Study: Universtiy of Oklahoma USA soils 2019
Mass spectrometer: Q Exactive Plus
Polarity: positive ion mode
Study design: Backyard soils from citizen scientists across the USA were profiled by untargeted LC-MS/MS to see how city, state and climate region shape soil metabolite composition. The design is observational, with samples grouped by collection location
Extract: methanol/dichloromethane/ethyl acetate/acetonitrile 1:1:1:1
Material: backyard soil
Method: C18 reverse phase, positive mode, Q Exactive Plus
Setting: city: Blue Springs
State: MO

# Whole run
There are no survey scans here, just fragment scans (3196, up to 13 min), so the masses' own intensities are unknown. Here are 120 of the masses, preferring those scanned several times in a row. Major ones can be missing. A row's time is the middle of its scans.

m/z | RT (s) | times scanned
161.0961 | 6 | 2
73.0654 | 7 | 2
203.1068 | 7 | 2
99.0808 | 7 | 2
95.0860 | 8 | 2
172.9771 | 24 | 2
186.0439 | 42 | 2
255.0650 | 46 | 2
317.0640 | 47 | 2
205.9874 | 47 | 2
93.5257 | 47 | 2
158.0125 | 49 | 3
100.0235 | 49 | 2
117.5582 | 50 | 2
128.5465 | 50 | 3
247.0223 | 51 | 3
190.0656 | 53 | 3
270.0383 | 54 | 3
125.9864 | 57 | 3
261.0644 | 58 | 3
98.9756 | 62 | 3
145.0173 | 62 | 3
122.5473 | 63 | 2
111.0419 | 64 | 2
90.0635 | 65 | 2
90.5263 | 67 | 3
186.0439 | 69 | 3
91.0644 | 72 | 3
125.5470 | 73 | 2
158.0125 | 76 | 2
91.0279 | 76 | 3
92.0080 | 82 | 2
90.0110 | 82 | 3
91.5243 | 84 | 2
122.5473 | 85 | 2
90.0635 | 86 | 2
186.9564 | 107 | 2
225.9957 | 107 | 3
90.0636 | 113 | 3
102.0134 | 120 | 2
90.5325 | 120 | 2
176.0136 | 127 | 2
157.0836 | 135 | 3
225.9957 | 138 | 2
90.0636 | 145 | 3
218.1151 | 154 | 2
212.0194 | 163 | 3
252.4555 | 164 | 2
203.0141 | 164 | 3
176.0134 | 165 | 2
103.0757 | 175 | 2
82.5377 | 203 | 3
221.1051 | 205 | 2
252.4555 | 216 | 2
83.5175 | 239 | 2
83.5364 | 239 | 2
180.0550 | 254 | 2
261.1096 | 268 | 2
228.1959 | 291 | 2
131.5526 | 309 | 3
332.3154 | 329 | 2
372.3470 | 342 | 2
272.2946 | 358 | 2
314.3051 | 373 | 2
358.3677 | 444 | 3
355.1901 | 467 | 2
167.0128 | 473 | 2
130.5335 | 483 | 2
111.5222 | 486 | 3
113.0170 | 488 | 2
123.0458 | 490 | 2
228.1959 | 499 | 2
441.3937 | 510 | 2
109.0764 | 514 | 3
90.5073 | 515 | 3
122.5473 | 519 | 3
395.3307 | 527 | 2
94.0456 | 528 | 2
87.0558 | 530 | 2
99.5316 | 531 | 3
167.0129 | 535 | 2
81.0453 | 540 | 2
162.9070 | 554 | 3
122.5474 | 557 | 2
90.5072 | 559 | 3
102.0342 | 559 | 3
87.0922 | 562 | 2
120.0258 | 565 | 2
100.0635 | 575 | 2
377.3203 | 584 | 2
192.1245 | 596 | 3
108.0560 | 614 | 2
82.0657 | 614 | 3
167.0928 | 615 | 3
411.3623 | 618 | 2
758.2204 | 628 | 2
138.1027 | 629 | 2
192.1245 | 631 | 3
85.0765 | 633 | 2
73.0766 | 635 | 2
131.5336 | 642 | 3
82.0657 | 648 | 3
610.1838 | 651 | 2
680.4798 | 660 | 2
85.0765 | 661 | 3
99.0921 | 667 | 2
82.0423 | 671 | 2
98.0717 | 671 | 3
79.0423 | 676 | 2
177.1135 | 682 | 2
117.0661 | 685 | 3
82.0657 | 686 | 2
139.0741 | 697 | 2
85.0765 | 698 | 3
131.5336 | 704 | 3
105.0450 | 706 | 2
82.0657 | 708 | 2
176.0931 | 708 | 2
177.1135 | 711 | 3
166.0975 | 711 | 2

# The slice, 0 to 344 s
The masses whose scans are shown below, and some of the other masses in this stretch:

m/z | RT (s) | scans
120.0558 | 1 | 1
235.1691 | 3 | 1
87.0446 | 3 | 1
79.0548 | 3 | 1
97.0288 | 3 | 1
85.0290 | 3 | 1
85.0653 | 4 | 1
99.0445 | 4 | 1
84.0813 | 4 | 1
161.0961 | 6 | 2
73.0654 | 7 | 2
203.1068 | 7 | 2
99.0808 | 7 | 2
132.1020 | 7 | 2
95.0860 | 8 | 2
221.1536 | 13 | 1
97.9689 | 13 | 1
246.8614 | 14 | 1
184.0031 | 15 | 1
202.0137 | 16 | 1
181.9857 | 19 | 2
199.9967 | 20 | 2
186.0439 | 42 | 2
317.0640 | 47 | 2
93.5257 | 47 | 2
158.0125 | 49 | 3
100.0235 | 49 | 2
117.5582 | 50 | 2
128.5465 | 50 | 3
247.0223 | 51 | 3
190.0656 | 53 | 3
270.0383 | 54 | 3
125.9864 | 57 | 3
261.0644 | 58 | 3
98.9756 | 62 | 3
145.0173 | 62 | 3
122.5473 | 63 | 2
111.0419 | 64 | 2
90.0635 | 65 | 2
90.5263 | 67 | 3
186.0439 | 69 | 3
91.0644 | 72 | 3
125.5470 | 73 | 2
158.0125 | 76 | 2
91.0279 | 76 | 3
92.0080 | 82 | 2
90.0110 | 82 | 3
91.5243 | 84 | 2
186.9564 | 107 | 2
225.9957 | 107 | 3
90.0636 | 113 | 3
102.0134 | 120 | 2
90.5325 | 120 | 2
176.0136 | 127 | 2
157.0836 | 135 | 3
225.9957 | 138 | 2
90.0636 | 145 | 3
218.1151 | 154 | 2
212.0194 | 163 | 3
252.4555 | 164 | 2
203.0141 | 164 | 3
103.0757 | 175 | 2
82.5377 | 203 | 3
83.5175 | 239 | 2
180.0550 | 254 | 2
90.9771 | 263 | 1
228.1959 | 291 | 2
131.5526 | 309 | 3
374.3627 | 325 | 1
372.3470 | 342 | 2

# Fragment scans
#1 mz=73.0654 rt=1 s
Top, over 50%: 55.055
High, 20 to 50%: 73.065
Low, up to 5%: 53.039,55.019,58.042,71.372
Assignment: Losses from the precursor: H2O to 55.055. Tentative composition C4H9O+.
Structure candidates for C4H8O [M+H]+, most likely first:
- 18% 2-methylpropanal, CC(C)C=O
- 14% Butanone, CCC(C)=O
- 6% Butanal, CCCC=O
- 62% something else

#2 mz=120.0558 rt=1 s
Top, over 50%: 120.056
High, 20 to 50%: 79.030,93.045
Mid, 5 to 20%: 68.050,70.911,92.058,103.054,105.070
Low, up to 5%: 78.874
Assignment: Losses from the precursor: HCN to 93.045. Ion formula C6H6N3+; adduct and structure open. This scan alone may not settle the call.

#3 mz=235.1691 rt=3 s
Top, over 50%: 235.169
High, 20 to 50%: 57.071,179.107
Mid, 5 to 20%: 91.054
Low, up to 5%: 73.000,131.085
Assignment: Losses from the precursor: C4H8 to 179.107. [M+H]+ of C15H22O2; a weak lead is 3,5-Ditert-butyl-4-hydroxybenzaldehyde, CC(C)(C)c1cc(C=O)cc(C(C)(C)C)c1O or something close to it.
Structure candidates for C15H22O2 [M+H]+, most likely first:
- 47% 3,5-Ditert-butyl-4-hydroxybenzaldehyde, CC(C)(C)c1cc(C=O)cc(C(C)(C)C)c1O
- 4% 3,5-Di-tert-butylsalicylaldehyde, CC(C)(C)c1cc(C=O)c(O)c(C(C)(C)C)c1
- 49% something else

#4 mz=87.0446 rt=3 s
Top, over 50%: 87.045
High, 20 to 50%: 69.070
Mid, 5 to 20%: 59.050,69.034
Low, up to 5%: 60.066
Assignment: Losses from the precursor: H2O to 69.034, CO to 59.050. Ion formula C4H7O2+; adduct and structure open. This scan alone may not settle the call.

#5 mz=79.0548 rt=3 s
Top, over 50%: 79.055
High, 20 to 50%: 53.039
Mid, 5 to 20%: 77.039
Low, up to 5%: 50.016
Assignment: Ion formula C6H7+; adduct and structure open.

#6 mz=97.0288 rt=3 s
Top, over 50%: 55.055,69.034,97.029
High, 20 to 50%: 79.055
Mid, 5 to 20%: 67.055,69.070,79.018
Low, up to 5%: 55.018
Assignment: Losses from the precursor: CO to 69.034. Fragments: 79.018 C5H3O+, 69.034 C4H5O+. Likely formula C5H4O2 ([M+H]+, ion C5H5O2+).

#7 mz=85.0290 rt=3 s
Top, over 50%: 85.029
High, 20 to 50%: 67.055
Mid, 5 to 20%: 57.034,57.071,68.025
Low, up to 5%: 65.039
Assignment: Losses from the precursor: CO to 57.034. Likely formula C4H4O2 ([M+H]+, ion C4H5O2+).

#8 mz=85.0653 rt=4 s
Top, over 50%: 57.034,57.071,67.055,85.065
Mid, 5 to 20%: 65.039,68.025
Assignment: Losses from the precursor: H2O to 67.055, CO to 57.071, C2H4 to 57.034. Assigned product ions: 67.055 C5H7+, 57.071 C4H9+, 57.034 C3H5O+. Likely formula C5H8O ([M+H]+, ion C5H9O+).
Structure candidates for C5H8O [M+H]+, most likely first:
- 32% 2-Pentenal, CCC=CC=O
- 8% 2-methylbicyclo[1.1.0]butan-1-ol, CC1C2CC12O
- 7% Ethyl vinyl ketone, C=CC(=O)CC
- 6% pent-3-en-2-one, CC=CC(C)=O
- 6% 3-Methyl-2-butenal, CC(C)=CC=O
- 41% something else

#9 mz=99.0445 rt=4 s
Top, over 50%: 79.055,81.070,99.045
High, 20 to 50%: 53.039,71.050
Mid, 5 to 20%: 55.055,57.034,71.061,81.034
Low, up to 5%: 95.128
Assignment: Losses from the precursor: CO to 71.050, CO2 to 55.055, CH2O2 to 53.039. Fragments: 71.050 C4H7O+, 57.034 C3H5O+, 55.055 C4H7+, 53.039 C4H5+. Likely formula C5H6O2 ([M+H]+, ion C5H7O2+).

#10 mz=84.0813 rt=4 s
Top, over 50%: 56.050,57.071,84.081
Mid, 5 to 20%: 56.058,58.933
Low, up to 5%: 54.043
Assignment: Losses from the precursor: HCN to 57.071, C2H4 to 56.050. Assigned ions: 57.071 C4H9+, 56.050 C3H6N+. Likely formula C5H9N ([M+H]+, ion C5H10N+).
Structure candidates for C5H9N [M+H]+, most likely first:
- 32% Pentanenitrile, CCCCC#N
- 21% 2-Methylbutyronitrile, CCC(C)C#N
- 6% Isovaleronitrile, CC(C)CC#N
- 6% 3-methyl-1-azabicyclo[2.1.0]pentane, CC1CN2CC12
- 4% 3-ethyl-2-methyl-2H-azirine, CCC1=NC1C
- 31% something else

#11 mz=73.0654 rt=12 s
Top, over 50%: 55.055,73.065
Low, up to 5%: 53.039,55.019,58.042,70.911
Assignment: Losses from the precursor: H2O to 55.055. Tentative composition C4H9O+.
Structure candidates for C4H8O [M+H]+, most likely first:
- 18% 2-methylpropanal, CC(C)C=O
- 14% Butanone, CCC(C)=O
- 6% Butanal, CCCC=O
- 62% something else

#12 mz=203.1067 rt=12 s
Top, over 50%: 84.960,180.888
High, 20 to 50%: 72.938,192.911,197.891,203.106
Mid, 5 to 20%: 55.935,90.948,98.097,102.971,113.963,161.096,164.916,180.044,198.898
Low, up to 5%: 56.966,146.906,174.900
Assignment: Losses from the precursor: C2H2O to 161.096. Tentative composition C13H15O2+. This scan alone may not settle the call. Much of the strong signal is not assigned to this ion.

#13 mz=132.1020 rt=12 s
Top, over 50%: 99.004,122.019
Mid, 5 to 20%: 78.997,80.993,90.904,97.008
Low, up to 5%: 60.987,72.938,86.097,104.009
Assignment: Ion formula C6H14NO2+; adduct and structure open. Much of the strong signal is not assigned to this ion.

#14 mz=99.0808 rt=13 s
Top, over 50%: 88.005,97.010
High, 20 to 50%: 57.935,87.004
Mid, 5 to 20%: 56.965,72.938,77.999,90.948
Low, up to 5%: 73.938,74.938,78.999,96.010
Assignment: Ion formula C6H11O+; adduct and structure open. This scan alone may not settle the call. Much of the strong signal is not assigned to this ion.

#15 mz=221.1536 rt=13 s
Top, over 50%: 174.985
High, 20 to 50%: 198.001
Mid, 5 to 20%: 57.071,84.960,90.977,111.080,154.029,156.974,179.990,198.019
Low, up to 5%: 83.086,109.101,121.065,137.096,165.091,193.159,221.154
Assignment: Ion formula C14H21O2+; adduct and structure open. This scan alone may not settle the call. Much of the strong signal is not assigned to this ion.

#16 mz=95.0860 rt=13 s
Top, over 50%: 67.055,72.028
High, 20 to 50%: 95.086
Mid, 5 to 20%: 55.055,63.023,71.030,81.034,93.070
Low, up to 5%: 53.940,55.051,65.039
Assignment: Losses from the precursor: C2H4 to 67.055. Assigned product ions: 67.055 C5H7+, 55.055 C4H7+. Tentative composition C7H11+.

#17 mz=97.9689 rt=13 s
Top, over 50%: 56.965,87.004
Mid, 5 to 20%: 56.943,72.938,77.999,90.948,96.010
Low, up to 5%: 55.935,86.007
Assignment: Likely inorganic or metal-containing ion.

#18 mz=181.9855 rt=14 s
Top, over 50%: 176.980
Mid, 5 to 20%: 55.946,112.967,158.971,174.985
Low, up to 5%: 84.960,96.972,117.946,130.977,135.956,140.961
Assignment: Likely inorganic or metal-containing ion.

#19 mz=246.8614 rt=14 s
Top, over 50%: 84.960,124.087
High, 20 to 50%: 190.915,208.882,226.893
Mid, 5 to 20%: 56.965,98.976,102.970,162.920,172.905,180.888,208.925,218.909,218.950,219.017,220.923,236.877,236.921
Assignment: Likely inorganic or metal-containing ion.

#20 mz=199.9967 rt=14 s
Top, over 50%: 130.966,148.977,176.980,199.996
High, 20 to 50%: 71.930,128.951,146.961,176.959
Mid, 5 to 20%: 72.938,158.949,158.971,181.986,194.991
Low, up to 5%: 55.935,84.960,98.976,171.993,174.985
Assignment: Likely inorganic or metal-containing ion.

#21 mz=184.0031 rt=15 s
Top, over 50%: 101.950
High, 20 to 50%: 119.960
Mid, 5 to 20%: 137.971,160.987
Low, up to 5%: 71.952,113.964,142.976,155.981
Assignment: Likely inorganic or metal-containing ion.

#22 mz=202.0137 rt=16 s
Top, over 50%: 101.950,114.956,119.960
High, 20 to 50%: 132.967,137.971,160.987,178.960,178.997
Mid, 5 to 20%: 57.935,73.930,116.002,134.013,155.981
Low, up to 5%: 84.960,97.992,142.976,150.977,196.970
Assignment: Likely inorganic or metal-containing ion.

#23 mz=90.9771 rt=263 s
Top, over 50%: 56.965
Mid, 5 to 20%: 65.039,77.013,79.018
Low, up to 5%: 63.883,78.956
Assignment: No confident formula. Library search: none.

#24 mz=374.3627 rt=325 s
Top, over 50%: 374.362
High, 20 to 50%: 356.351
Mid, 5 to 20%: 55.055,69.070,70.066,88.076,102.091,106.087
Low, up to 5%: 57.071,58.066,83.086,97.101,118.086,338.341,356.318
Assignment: Losses from the precursor: 2 H2O to 338.341. Peaks explained: 88.076 C4H10NO+, 70.066 C4H8N+. Likely formula C22H47NO3 ([M+H]+, ion C22H48NO3+).

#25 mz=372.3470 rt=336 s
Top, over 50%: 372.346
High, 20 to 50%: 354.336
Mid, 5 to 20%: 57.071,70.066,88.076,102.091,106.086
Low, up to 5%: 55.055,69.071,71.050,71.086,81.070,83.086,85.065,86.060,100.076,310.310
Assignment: Fragments: 354.336 C22H44NO2+, 88.076 C4H10NO+, 70.066 C4H8N+. Ion formula C22H46NO3+; adduct and structure open.

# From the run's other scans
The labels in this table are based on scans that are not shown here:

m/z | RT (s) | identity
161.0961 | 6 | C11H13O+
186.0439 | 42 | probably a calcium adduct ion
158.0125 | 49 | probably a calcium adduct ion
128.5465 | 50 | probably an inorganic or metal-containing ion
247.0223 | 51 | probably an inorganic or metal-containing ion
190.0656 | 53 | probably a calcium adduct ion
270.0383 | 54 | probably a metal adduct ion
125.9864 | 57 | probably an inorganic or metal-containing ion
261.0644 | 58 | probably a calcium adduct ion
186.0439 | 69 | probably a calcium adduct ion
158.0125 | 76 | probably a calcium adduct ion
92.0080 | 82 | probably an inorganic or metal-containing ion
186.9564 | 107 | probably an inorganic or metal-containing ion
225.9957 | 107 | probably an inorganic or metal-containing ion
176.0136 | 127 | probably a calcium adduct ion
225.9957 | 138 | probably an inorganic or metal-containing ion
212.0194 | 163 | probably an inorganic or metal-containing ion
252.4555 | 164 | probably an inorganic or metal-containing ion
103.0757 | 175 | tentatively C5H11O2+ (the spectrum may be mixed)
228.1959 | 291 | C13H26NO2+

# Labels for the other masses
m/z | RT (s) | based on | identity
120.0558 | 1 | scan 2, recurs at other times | probably C6H6N3+ (perhaps background, or a peak's tail)
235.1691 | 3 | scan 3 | tentatively 3,5-Ditert-butyl-4-hydroxybenzaldehyde or an isomer, C15H22O2 [M+H]+, usually a lab contaminant
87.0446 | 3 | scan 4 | probably C4H7O2+
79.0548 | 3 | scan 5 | C6H7+
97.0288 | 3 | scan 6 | probably C5H4O2 [M+H]+
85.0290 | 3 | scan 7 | probably C4H4O2 [M+H]+
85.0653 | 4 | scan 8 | probably C5H8O [M+H]+
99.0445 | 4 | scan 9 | probably C5H6O2 [M+H]+
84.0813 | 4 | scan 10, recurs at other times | probably C5H9N [M+H]+ (perhaps background, or a peak's tail)
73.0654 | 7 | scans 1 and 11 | tentatively C4H9O+
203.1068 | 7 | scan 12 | tentatively C13H15O2+ (the spectrum may be mixed)
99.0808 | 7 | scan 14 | probably C6H11O+ (the spectrum may be mixed)
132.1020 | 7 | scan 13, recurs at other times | probably C6H14NO2+ (the spectrum may be mixed) (perhaps background, or a peak's tail)
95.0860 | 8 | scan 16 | tentatively C7H11+
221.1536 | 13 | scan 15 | probably C14H21O2+ (the spectrum may be mixed)
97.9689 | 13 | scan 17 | probably an inorganic or metal-containing ion
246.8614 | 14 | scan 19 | probably an inorganic or metal-containing ion
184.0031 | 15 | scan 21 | probably an inorganic or metal-containing ion
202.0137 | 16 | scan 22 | probably an inorganic or metal-containing ion
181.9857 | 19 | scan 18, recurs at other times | probably an inorganic or metal-containing ion (perhaps background, or a peak's tail)
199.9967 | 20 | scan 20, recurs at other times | probably an inorganic or metal-containing ion (perhaps background, or a peak's tail)
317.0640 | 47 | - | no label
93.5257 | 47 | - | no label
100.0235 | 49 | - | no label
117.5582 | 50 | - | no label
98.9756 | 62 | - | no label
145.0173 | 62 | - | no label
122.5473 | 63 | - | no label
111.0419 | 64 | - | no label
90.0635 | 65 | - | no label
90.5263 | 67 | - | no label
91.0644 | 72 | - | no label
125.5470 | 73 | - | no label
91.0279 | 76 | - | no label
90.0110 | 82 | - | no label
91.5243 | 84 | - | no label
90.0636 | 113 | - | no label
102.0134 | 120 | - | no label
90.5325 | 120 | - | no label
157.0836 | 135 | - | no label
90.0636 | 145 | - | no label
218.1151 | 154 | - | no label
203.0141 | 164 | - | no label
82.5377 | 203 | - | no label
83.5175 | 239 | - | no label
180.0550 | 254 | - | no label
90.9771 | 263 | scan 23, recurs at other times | no label (perhaps background, or a peak's tail)
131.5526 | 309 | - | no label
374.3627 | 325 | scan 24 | probably C22H47NO3 [M+H]+
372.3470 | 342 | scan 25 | C22H46NO3+